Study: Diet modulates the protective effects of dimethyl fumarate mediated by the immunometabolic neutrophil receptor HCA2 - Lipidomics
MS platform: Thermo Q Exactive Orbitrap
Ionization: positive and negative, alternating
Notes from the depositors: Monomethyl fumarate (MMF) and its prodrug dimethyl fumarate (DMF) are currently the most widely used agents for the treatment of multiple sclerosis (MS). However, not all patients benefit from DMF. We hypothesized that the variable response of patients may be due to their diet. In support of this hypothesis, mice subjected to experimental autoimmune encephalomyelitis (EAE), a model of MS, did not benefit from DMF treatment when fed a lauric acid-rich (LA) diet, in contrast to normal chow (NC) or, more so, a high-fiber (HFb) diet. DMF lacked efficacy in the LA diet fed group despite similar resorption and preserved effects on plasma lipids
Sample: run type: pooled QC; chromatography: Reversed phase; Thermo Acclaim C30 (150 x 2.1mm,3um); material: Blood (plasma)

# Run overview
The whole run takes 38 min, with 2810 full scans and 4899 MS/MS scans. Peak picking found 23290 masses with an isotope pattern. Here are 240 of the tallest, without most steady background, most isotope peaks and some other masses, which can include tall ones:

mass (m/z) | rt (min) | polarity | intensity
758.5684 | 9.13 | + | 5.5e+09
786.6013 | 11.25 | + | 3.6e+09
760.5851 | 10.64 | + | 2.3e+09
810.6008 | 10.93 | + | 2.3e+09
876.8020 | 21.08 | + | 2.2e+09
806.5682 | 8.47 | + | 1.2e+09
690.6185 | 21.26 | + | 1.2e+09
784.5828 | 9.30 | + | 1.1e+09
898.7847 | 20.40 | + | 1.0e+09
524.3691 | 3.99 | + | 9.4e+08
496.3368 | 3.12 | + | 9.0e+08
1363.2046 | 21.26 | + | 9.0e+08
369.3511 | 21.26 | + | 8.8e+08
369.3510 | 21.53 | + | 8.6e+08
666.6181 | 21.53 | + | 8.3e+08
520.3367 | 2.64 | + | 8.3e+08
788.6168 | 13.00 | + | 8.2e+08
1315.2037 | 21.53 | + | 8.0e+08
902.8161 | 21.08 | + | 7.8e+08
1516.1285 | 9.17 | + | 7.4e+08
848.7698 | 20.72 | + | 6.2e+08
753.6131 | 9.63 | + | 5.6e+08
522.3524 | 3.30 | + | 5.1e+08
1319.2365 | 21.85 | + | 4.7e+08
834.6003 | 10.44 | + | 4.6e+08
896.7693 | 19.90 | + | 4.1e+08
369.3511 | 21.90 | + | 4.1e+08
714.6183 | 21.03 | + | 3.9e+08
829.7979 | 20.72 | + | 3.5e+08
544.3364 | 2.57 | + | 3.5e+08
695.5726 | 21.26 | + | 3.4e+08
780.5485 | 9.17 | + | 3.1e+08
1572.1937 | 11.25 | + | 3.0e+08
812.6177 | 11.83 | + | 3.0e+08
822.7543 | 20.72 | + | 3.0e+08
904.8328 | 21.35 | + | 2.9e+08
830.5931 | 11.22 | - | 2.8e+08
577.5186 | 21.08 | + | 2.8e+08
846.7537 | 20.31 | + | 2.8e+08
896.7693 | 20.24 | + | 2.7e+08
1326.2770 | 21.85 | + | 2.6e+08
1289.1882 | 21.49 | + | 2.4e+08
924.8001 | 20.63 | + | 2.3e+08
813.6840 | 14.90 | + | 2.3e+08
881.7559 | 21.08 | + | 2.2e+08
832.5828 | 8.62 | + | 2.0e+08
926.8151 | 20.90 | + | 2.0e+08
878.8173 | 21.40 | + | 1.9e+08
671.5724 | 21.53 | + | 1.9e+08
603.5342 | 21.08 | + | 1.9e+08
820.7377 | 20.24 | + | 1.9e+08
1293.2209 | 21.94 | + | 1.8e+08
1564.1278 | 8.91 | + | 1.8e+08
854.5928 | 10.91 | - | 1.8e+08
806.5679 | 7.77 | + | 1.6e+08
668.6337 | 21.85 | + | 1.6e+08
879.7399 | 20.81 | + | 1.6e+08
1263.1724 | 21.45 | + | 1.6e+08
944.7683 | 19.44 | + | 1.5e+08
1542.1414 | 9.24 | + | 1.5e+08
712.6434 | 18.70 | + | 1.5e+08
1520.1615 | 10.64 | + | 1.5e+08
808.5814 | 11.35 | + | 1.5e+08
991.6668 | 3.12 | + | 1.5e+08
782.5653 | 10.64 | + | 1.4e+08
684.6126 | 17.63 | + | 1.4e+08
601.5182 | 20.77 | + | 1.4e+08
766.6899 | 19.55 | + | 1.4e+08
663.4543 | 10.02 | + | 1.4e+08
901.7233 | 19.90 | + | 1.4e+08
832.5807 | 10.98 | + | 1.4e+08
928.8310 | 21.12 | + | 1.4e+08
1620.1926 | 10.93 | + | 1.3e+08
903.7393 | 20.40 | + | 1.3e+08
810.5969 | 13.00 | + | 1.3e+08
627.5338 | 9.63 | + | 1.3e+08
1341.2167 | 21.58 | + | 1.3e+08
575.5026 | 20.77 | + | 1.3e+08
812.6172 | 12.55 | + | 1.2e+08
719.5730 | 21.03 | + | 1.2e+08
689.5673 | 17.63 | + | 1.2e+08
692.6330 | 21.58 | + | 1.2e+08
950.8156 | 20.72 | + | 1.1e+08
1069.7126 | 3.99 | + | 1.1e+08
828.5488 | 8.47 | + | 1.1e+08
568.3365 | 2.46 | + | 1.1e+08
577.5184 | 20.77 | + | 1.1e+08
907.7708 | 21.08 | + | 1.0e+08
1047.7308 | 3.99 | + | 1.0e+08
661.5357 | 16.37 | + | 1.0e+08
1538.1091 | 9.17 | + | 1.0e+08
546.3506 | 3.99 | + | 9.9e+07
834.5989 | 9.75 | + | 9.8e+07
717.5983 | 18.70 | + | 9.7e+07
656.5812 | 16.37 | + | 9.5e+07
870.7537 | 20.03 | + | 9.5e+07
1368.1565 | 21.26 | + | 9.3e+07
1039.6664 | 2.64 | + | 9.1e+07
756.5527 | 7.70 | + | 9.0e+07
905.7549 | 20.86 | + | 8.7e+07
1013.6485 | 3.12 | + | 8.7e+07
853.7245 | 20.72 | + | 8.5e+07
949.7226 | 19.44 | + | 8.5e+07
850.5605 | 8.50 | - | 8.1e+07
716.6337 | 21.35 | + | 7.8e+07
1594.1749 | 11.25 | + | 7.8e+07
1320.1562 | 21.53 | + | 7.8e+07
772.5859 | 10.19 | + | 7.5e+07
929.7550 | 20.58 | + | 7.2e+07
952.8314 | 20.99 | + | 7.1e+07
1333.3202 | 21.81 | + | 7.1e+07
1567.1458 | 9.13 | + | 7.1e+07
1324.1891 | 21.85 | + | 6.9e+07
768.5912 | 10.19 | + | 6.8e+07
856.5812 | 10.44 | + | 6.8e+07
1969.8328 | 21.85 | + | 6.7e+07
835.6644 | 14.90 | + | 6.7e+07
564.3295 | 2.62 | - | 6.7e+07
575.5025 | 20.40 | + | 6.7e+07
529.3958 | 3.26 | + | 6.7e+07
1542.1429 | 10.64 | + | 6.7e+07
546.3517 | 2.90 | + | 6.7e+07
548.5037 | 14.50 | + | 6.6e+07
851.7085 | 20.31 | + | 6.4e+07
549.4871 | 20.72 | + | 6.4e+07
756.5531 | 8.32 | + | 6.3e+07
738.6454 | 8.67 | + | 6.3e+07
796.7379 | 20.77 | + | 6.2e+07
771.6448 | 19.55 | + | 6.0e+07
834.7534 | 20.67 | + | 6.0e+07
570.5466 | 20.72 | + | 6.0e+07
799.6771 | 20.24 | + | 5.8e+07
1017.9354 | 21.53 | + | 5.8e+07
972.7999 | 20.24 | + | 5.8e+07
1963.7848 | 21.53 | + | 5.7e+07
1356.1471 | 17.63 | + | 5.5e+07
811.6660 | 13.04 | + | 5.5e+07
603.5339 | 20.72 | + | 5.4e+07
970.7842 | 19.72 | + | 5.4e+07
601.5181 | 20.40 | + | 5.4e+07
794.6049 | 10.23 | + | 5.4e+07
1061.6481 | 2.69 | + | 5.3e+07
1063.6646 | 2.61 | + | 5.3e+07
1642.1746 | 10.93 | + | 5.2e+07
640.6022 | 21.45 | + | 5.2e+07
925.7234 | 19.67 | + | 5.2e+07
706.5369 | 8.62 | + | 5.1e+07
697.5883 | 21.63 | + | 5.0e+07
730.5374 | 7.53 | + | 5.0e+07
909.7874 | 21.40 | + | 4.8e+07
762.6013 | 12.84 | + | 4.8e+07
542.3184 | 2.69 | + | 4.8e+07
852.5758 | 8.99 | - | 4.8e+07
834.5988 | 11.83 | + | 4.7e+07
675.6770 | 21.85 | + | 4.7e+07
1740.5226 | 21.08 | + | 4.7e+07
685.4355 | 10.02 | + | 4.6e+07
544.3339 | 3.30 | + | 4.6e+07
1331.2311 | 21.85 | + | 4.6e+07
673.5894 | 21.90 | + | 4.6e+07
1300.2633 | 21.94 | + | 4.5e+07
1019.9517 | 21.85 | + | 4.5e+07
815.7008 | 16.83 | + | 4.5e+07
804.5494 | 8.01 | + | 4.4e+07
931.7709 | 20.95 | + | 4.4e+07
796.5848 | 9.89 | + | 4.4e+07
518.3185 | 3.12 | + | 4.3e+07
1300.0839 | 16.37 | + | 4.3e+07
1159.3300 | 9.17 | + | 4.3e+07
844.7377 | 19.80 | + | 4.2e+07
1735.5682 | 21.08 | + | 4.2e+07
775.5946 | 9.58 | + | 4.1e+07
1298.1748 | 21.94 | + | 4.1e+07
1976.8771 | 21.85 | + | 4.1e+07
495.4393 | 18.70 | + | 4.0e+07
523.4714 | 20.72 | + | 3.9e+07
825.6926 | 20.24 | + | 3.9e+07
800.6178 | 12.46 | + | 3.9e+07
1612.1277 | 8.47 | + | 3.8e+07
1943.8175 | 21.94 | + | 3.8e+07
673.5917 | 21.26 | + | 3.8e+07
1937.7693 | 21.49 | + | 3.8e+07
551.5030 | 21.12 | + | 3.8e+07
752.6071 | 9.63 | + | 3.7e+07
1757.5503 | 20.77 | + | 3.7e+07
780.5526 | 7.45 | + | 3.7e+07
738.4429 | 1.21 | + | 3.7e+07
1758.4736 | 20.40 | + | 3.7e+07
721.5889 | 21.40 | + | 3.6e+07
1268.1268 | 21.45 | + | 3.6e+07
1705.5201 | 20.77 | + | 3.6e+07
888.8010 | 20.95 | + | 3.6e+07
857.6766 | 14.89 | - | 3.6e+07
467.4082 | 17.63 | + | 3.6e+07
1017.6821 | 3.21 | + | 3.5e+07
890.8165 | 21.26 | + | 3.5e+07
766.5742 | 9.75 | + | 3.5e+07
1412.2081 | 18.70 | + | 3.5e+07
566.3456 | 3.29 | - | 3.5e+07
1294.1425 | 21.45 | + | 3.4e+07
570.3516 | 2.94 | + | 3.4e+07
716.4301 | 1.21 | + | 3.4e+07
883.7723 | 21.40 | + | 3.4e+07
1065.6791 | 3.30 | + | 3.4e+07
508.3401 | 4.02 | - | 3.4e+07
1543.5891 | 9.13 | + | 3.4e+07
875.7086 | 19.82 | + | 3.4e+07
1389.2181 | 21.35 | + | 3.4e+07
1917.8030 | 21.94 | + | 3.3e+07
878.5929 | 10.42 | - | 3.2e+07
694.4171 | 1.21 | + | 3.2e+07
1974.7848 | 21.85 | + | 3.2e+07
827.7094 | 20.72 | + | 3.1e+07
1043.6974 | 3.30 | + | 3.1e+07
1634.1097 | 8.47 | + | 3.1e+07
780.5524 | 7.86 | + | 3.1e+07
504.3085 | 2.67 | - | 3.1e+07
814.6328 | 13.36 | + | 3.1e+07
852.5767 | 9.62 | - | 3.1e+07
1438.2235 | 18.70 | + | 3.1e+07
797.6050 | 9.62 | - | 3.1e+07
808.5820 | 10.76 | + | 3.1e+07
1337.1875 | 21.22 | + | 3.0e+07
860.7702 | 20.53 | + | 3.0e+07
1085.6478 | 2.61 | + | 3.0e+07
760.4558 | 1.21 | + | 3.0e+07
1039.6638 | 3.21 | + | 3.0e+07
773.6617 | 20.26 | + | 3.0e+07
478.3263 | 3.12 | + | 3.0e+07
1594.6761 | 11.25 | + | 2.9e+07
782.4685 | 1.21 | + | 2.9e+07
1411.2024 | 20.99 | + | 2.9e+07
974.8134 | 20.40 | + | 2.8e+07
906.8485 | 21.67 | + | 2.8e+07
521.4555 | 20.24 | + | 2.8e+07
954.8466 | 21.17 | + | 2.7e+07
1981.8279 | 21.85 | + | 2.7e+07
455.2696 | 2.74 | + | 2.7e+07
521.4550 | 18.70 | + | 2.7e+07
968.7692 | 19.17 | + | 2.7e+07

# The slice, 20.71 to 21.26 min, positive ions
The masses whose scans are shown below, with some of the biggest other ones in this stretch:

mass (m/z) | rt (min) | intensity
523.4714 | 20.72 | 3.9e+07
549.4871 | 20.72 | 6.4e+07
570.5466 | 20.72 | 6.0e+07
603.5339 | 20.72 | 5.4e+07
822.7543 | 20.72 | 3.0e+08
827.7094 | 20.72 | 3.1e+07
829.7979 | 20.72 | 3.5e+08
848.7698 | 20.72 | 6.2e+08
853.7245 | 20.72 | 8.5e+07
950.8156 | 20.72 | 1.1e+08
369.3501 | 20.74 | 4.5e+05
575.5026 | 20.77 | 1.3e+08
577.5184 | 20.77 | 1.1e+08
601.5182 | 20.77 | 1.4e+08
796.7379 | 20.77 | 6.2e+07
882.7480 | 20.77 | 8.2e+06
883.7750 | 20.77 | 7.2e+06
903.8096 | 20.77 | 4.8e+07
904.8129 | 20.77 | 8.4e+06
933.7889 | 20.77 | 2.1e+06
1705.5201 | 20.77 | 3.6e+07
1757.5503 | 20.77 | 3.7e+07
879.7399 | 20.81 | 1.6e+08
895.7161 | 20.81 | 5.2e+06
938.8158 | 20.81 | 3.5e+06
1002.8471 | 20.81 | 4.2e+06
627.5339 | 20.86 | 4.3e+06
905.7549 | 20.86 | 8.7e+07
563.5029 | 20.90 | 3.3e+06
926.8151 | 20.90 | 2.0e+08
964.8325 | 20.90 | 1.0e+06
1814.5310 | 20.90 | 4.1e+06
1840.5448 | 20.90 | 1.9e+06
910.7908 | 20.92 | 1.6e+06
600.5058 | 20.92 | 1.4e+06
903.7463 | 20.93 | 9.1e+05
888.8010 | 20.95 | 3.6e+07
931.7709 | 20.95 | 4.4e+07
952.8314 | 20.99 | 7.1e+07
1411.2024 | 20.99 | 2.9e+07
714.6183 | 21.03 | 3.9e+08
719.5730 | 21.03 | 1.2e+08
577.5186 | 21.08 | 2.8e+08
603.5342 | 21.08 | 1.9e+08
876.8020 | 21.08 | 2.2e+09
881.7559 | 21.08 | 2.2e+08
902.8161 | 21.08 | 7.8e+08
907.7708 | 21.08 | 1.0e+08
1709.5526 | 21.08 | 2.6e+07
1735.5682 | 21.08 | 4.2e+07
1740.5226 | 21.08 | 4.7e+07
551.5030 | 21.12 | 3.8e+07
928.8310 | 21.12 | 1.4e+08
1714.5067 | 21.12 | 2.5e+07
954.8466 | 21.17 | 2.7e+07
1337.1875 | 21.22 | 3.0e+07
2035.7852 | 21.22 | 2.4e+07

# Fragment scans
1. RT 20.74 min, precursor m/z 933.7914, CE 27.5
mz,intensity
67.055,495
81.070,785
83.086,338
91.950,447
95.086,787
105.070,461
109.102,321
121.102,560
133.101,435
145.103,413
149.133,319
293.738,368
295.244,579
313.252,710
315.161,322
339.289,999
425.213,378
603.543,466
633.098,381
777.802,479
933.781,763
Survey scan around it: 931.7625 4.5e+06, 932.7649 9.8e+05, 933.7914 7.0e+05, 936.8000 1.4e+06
Tentative composition C61H105O6+.
Peaks:
  339.289 C21H39O3+
  315.161 C19H23O4+
  313.252 C22H33O+
  295.244 C22H31+
  149.133 C11H17+
  145.103 C11H13+
  133.101 C10H13+
  121.102 C9H13+
  109.102 C8H13+
  105.070 C8H9+
  95.086 C7H11+
  83.086 C6H11+
  81.070 C6H9+
  67.055 C5H7+

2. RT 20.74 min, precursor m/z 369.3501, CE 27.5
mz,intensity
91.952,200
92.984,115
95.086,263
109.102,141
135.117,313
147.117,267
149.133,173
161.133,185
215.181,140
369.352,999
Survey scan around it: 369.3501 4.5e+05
Ion formula C27H45+; adduct and structure open. (p = 1.00). Class: Steroids and steroid derivatives.
Peaks:
  369.352 precursor
  215.181 C16H23+
  161.133 C12H17+
  149.133 C11H17+
  147.117 C11H15+
  135.117 C10H15+
  109.102 C8H13+
  95.086 C7H11+
Candidates, with the chance of each:
  Cholestan-3-One, CC(C)CCCC(C)C1CCC2C3CCC4CC(=O)CCC4(C)C3CCC12C as [M+H-H2O]+ 0.14
  5-beta-cholestan-3-beta,6-beta-diol, CC(C)CCCC(C)C1CCC2C3CC(O)C4CC(O)CCC4(C)C3CCC12C as [M+H-2H2O]+ 0.05
  CC(C)CCCC(C)C1CCC2C3CCC4CC(O)CC(O)C4(C)C3CCC12C as [M+H-2H2O]+ 0.05
  5alpha-Hydroxycholesterol, CC(C)CCCC(C)C1CCC2C3CCC4(O)CC(O)CCC4(C)C3CCC12C as [M+H-2H2O]+ 0.03
  5beta-cholestane-3alpha,7alpha-diol, CC(C)CCCC(C)C1CCC2C3C(O)CC4CC(O)CCC4(C)C3CCC12C as [M+H-2H2O]+ 0.03
  something else 0.70

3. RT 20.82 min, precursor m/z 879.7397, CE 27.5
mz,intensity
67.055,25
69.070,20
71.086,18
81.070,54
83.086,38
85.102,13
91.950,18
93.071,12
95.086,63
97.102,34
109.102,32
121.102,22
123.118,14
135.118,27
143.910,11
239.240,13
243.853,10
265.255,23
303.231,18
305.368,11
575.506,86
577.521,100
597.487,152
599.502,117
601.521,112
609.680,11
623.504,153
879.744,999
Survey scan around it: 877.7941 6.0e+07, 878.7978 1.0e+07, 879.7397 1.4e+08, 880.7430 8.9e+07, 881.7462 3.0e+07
C55H100NaO6+; most likely C55H100O6 as [M+Na]+. No structure assigned. (p = 0.96).
Peaks:
  879.744 precursor
  623.504 C39H68NaO4+
  265.255 C18H33O+
  135.118 C10H15+
  123.118 C9H15+
  121.102 C9H13+
  109.102 C8H13+
  97.102 C7H13+
  95.086 C7H11+
  93.071 C7H9+
  85.102 C6H13+
  83.086 C6H11+
  81.070 C6H9+
  71.086 C5H11+
  69.070 C5H9+
  67.055 C5H7+

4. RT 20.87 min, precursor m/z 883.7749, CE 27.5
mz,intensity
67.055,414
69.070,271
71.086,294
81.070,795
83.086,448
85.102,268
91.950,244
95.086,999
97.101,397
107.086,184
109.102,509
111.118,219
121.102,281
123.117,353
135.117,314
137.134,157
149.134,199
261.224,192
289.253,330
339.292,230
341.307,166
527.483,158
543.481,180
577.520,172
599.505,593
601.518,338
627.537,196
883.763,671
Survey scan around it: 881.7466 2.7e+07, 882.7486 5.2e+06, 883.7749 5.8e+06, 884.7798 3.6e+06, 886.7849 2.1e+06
C57H103O6+; most likely C57H102O6 as [M+H]+. No structure assigned. (p = 0.97).
Peaks:
  627.537 C41H71O4+
  601.518 C39H69O4+
  599.505 C39H67O4+
  577.520 C37H69O4+
  543.481 C36H63O3+
  527.483 C36H63O2+
  341.307 C21H41O3+
  339.292 C21H39O3+
  289.253 C20H33O+
  261.224 C18H29O+
  149.134 C11H17+
  137.134 C10H17+
  135.117 C10H15+
  123.117 C9H15+
  121.102 C9H13+
  111.118 C8H15+
  109.102 C8H13+
  107.086 C8H11+
  97.101 C7H13+
  95.086 C7H11+
  85.102 C6H13+
  83.086 C6H11+
  81.070 C6H9+
  71.086 C5H11+
  69.070 C5H9+
  67.055 C5H7+

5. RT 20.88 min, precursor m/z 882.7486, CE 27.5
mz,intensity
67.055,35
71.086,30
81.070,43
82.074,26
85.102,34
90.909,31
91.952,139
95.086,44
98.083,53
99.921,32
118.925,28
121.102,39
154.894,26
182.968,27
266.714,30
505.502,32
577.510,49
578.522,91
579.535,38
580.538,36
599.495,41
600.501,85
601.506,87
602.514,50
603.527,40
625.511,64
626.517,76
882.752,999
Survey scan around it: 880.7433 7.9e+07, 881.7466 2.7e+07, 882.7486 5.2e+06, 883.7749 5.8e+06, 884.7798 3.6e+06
Tentative composition C54H101NNaO6+. Another ion of the same compound would help confirm this. (p = 0.83).
Peaks:
  882.752 precursor
  626.517 C38H69NNaO4+
  625.511 C38H68NNaO4+•
  603.527 C38H69NO4+•
  599.495 C36H66NNaO4+•
  505.502 C34H65O2+
  121.102 C9H13+
  95.086 C7H11+
  85.102 C6H13+
  81.070 C6H9+
  71.086 C5H11+
  67.055 C5H7+

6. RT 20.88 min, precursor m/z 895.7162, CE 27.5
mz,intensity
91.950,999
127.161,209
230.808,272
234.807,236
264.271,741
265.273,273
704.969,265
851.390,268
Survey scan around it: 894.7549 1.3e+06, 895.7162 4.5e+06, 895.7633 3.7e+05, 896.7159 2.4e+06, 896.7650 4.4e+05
Comes out with scan 3, and together they fit one molecule, C55H100O6, as [M+Na]+ there and [M+K]+ here. That would make the ion C55H100KO6+.

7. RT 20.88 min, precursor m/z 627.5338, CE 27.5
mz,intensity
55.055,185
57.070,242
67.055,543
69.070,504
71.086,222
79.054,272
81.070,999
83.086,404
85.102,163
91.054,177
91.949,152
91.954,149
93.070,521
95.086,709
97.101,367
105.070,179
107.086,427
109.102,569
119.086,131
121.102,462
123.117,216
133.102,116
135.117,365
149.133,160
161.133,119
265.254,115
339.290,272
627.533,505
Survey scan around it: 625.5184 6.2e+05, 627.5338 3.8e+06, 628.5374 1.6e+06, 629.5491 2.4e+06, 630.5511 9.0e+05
C41H71O4+; most likely C41H72O5 as [M+H-H2O]+. No structure assigned. (p = 0.86). Class: Glycerolipids.
Peaks:
  627.533 precursor
  339.290 C21H39O3+
  265.254 C18H33O+
  161.133 C12H17+
  149.133 C11H17+
  135.117 C10H15+
  133.102 C10H13+
  123.117 C9H15+
  121.102 C9H13+
  119.086 C9H11+
  109.102 C8H13+
  107.086 C8H11+
  105.070 C8H9+
  97.101 C7H13+
  95.086 C7H11+
  93.070 C7H9+
  91.054 C7H7+
  85.102 C6H13+
  83.086 C6H11+
  81.070 C6H9+
  79.054 C6H7+
  71.086 C5H11+
  69.070 C5H9+
  67.055 C5H7+
  57.070 C4H9+
  55.055 C4H7+

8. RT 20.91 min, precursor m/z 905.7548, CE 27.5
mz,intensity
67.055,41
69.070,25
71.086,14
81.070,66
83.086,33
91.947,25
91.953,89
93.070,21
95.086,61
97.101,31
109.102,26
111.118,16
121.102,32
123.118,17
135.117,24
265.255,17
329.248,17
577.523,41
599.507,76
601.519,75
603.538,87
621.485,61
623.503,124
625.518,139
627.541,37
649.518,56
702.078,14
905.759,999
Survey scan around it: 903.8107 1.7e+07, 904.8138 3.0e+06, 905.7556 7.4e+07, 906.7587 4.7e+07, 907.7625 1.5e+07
Tentative composition C57H102NaO6+.
Peaks:
  905.759 precursor
  649.518 C41H70NaO4+
  627.541 C41H71O4+
  621.485 C39H66NaO4+
  265.255 C18H33O+
  135.117 C10H15+
  123.118 C9H15+
  121.102 C9H13+
  111.118 C8H15+
  109.102 C8H13+
  97.101 C7H13+
  95.086 C7H11+
  93.070 C7H9+
  83.086 C6H11+
  81.070 C6H9+
  71.086 C5H11+
  69.070 C5H9+
  67.055 C5H7+

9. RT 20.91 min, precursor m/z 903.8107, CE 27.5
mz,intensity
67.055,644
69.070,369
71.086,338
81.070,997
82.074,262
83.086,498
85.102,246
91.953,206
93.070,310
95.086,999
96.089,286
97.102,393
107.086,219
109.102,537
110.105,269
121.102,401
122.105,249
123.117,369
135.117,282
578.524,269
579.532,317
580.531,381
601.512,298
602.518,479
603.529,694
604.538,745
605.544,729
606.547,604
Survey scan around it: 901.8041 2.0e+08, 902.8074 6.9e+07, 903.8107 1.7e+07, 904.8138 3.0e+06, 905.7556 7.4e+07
Ion formula C56H107N2O6+; adduct and structure open. Another ion of the same compound would help confirm this. (p = 0.97).
Peaks:
  606.547 C38H72NO4+
  605.544 C34H73N2O6+
  603.529 C34H71N2O6+
  602.518 C38H68NO4+
  601.512 C38H67NO4+•
  580.531 C36H70NO4+
  135.117 C10H15+
  123.117 C9H15+
  121.102 C9H13+
  109.102 C8H13+
  107.086 C8H11+
  97.102 C7H13+
  95.086 C7H11+
  93.070 C7H9+
  85.102 C6H13+
  83.086 C6H11+
  81.070 C6H9+
  71.086 C5H11+
  69.070 C5H9+
  67.055 C5H7+

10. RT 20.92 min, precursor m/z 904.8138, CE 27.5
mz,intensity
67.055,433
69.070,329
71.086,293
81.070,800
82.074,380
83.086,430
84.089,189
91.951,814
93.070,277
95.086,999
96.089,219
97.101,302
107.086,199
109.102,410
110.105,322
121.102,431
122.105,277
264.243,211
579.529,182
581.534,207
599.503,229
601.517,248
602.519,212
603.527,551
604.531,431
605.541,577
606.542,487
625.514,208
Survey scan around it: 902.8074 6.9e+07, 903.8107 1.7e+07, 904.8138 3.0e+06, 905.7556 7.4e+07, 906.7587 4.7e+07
Unknown.

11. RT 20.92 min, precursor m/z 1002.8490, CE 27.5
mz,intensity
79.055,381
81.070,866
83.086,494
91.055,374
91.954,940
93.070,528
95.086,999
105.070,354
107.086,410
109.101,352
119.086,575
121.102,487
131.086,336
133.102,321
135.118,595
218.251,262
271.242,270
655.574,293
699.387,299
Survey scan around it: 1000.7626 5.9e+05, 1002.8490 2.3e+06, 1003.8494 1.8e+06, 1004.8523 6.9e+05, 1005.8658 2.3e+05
Ion formula C65H112NO6+; adduct and structure open. (p = 0.92).
Peaks:
  271.242 C20H31+
  135.118 C10H15+
  133.102 C10H13+
  131.086 C10H11+
  121.102 C9H13+
  119.086 C9H11+
  109.101 C8H13+
  107.086 C8H11+
  105.070 C8H9+
  95.086 C7H11+
  93.070 C7H9+
  91.055 C7H7+
  83.086 C6H11+
  81.070 C6H9+
  79.055 C6H7+

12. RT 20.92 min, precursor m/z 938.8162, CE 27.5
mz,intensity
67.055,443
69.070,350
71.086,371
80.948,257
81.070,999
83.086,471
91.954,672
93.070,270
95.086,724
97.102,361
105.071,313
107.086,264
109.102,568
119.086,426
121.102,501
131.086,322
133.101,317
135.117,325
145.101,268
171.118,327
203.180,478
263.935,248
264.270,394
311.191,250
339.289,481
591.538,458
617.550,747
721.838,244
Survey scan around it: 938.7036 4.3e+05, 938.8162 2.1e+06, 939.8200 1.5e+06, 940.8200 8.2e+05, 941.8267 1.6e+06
Ion formula C60H108NO6+; adduct and structure open. (p = 0.93).
Peaks:
  617.550 C40H73O4+
  591.538 C38H71O4+
  339.289 C21H39O3+
  311.191 C20H25NO2+•
  264.270 C18H34N+
  203.180 C15H23+
  171.118 C13H15+
  145.101 C11H13+
  135.117 C10H15+
  133.101 C10H13+
  131.086 C10H11+
  121.102 C9H13+
  119.086 C9H11+
  109.102 C8H13+
  107.086 C8H11+
  105.071 C8H9+
  97.102 C7H13+
  95.086 C7H11+
  93.070 C7H9+
  83.086 C6H11+
  81.070 C6H9+
  71.086 C5H11+
  69.070 C5H9+
  67.055 C5H7+

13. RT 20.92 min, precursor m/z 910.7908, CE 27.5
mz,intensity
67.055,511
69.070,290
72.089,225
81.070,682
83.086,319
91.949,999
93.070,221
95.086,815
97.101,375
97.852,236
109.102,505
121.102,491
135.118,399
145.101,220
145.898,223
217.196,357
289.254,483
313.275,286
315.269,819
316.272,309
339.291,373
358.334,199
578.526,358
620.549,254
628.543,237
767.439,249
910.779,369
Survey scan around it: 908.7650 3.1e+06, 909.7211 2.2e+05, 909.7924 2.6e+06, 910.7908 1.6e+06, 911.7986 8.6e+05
Tentative composition C58H104NO6+. This scan alone may not settle the call. (p = 0.87).
Peaks:
  910.779 precursor
  628.543 C41H72O4+•
  358.334 C21H44NO3+
  339.291 C21H39O3+
  315.269 C22H35O+
  313.275 C19H37O3+
  289.254 C20H33O+
  217.196 C16H25+
  145.101 C11H13+
  135.118 C10H15+
  121.102 C9H13+
  109.102 C8H13+
  97.101 C7H13+
  95.086 C7H11+
  93.070 C7H9+
  83.086 C6H11+
  81.070 C6H9+
  69.070 C5H9+
  67.055 C5H7+

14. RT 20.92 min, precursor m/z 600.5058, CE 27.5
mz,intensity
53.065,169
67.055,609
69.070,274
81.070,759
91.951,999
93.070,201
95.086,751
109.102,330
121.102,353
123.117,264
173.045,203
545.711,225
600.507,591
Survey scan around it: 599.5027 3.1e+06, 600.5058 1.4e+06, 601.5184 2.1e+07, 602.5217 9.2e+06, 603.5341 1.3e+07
Not annotated.

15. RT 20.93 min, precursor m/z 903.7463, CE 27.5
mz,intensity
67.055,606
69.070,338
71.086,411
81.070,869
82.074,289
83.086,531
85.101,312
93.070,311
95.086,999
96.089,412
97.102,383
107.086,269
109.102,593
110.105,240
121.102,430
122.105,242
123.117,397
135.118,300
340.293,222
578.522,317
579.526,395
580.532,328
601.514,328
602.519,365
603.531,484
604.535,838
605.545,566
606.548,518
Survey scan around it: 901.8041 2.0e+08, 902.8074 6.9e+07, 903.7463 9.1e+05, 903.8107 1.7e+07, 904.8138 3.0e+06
Tentative composition C57H100NaO6+. The spectrum may be mixed.
Peaks:
  603.531 C37H72NaO4+
  601.514 C37H70NaO4+
  135.118 C10H15+
  123.117 C9H15+
  121.102 C9H13+
  109.102 C8H13+
  107.086 C8H11+
  97.102 C7H13+
  95.086 C7H11+
  93.070 C7H9+
  85.101 C6H13+
  83.086 C6H11+
  81.070 C6H9+
  71.086 C5H11+
  69.070 C5H9+
  67.055 C5H7+

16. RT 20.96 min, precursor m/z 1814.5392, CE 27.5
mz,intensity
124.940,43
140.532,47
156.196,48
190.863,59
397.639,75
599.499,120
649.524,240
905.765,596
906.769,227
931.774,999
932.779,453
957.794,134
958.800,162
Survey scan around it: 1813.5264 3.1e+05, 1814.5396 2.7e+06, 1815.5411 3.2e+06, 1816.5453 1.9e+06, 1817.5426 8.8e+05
Tentative composition C118H205O12+. Another ion of the same compound would help confirm this. Much of the strong signal is not assigned to this ion.

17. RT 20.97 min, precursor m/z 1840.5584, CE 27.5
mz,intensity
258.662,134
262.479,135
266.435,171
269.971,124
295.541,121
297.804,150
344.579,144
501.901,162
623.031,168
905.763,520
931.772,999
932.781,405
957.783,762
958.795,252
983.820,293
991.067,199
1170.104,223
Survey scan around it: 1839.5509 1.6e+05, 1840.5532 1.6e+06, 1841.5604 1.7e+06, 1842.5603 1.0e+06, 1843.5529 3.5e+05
Tentative composition C118H208NaO12+. Another ion of the same compound would help confirm this. Much of the strong signal is not assigned to this ion.

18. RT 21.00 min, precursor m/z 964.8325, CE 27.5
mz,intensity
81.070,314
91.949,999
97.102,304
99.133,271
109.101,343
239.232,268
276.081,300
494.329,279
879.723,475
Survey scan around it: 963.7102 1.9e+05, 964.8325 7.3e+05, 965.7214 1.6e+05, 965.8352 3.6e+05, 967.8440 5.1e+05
Tentative composition C62H110NO6+.

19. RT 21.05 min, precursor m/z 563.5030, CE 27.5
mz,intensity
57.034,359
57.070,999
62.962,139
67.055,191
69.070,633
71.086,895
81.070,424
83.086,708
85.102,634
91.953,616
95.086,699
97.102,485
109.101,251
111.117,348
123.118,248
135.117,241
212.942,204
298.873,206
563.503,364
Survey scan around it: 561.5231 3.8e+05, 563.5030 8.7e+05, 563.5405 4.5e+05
C36H67O4+; most likely C36H68O5 as [M+H-H2O]+. No structure assigned. (p = 0.92). Class: Glycerolipids.
Peaks:
  563.503 precursor
  135.117 C10H15+
  123.118 C9H15+
  111.117 C8H15+
  109.101 C8H13+
  97.102 C7H13+
  95.086 C7H11+
  85.102 C6H13+
  83.086 C6H11+
  81.070 C6H9+
  71.086 C5H11+
  69.070 C5H9+
  67.055 C5H7+
  57.070 C4H9+
  57.034 C3H5O+

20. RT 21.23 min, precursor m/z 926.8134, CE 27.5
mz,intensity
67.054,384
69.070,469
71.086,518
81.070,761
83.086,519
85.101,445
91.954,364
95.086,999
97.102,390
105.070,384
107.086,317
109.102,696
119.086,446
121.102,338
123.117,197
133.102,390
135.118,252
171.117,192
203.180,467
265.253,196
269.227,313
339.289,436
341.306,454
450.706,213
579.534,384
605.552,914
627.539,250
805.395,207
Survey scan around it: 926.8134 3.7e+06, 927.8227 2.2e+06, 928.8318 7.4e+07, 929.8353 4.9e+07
C59H108NO6+; most likely C59H104O6 as [M+NH4]+. No structure assigned. (p = 0.95). Class: Glycerolipids.
Peaks:
  627.539 C41H71O4+
  605.552 C39H73O4+
  579.534 C37H71O4+
  341.306 C21H41O3+
  339.289 C21H39O3+
  269.227 C20H29+
  265.253 C18H33O+
  203.180 C15H23+
  171.117 C13H15+
  135.118 C10H15+
  133.102 C10H13+
  123.117 C9H15+
  121.102 C9H13+
  119.086 C9H11+
  109.102 C8H13+
  107.086 C8H11+
  105.070 C8H9+
  97.102 C7H13+
  95.086 C7H11+
  85.101 C6H13+
  83.086 C6H11+
  81.070 C6H9+
  71.086 C5H11+
  69.070 C5H9+
  67.054 C5H7+

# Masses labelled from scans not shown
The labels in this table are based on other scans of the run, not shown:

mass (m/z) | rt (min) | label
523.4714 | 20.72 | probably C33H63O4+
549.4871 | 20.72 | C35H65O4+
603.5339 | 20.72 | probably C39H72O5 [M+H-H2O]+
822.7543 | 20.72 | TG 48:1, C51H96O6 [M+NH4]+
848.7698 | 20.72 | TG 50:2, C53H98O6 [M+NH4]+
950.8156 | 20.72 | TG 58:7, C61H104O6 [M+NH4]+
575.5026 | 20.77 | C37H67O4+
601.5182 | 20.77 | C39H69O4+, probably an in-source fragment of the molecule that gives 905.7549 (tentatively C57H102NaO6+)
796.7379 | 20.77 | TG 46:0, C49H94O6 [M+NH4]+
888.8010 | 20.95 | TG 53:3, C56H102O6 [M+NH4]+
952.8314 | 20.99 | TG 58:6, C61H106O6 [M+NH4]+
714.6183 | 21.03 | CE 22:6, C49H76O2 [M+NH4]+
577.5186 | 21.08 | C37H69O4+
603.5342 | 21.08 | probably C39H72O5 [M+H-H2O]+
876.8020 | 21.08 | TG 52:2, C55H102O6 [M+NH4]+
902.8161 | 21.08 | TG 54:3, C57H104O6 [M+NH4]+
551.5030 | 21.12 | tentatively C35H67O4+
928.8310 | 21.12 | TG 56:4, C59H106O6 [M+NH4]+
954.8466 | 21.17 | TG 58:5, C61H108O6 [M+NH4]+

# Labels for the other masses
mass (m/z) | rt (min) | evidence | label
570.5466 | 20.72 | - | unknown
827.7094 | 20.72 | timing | probably [M+Na]+ of the molecule that gives 822.7543 (TG 48:1)
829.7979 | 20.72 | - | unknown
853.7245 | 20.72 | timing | probably [M+Na]+ of the molecule that gives 848.7698 (TG 50:2)
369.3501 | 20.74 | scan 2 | C27H45+
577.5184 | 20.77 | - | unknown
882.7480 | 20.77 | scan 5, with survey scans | probably an isotope peak of 879.7399, and not the ion that its scan alone suggests
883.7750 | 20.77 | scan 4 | probably C57H102O6 [M+H]+
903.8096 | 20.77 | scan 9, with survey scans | probably an isotope peak of 900.8000, and not the ion that its scan alone suggests
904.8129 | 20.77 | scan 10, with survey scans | probably an isotope peak of 900.8000
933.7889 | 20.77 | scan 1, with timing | probably [M+H]+ of the molecule that gives 950.8156 (TG 58:7)
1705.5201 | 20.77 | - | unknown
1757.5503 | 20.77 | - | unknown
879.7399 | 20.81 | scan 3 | probably C55H100O6 [M+Na]+
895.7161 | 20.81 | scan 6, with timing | probably [M+K]+ of the molecule that gives 879.7399 (C55H100O6)
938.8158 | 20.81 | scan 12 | C60H108NO6+
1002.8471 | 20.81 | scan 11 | C65H112NO6+
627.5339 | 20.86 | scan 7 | probably C41H72O5 [M+H-H2O]+
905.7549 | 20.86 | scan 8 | tentatively C57H102NaO6+
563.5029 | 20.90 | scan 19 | probably C36H68O5 [M+H-H2O]+
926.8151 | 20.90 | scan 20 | probably C59H104O6 [M+NH4]+
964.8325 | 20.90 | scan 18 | tentatively C62H110NO6+
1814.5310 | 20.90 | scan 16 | tentatively C118H205O12+ (the spectrum may be mixed)
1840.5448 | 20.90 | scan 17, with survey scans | probably an isotope peak of 1839.5378, and not the ion that its scan alone suggests
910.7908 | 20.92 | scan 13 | tentatively C58H104NO6+
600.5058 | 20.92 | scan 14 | unknown
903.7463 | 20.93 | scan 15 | tentatively C57H100NaO6+ (the spectrum may be mixed)
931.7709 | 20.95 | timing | probably [M+Na]+ of the molecule that gives 926.8151 (C59H104O6)
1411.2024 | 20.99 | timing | probably [2M+NH4]+ of the molecule that gives 714.6183 (CE 22:6)
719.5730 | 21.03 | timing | probably [M+Na]+ of the molecule that gives 714.6183 (CE 22:6)
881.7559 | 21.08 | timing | probably [M+Na]+ of the molecule that gives 876.8020 (TG 52:2)
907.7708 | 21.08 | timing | probably [M+Na]+ of the molecule that gives 902.8161 (TG 54:3)
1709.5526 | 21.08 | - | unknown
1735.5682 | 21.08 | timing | probably [2M+NH4]+ of the molecule that gives 876.8020 (TG 52:2)
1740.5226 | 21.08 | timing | probably [2M+Na]+ of the molecule that gives 876.8020 (TG 52:2)
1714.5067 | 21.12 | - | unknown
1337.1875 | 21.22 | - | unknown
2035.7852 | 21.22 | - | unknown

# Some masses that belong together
- At 20.72 min, 2 masses probably come from one molecule, TG 50:2 (C53H98O6): 848.7698 [M+NH4]+ and 853.7245 [M+Na]+.
- At 20.72 min, 2 masses probably come from one molecule, TG 48:1 (C51H96O6): 822.7543 [M+NH4]+ and 827.7094 [M+Na]+.
- At 20.72 min, 2 masses probably come from one molecule, TG 58:7 (C61H104O6): 950.8156 [M+NH4]+ and 933.7889 [M+H]+.
- At 20.81 min, 2 masses probably come from one molecule, C55H100O6: 879.7399 [M+Na]+ and 895.7161 [M+K]+.
- At 20.90 min, 2 masses probably come from one molecule, C59H104O6: 926.8151 [M+NH4]+ and 931.7709 [M+Na]+.
- At 21.03 min, 3 masses probably come from one molecule, CE 22:6 (C49H76O2): 714.6183 [M+NH4]+, 719.5730 [M+Na]+ and 1411.2024 [2M+NH4]+.
- At 21.08 min, 4 masses probably come from one molecule, TG 52:2 (C55H102O6): 876.8020 [M+NH4]+, 881.7559 [M+Na]+, 1740.5226 [2M+Na]+ and 1735.5682 [2M+NH4]+.
- At 21.08 min, 2 masses probably come from one molecule, TG 54:3 (C57H104O6): 902.8161 [M+NH4]+ and 907.7708 [M+Na]+.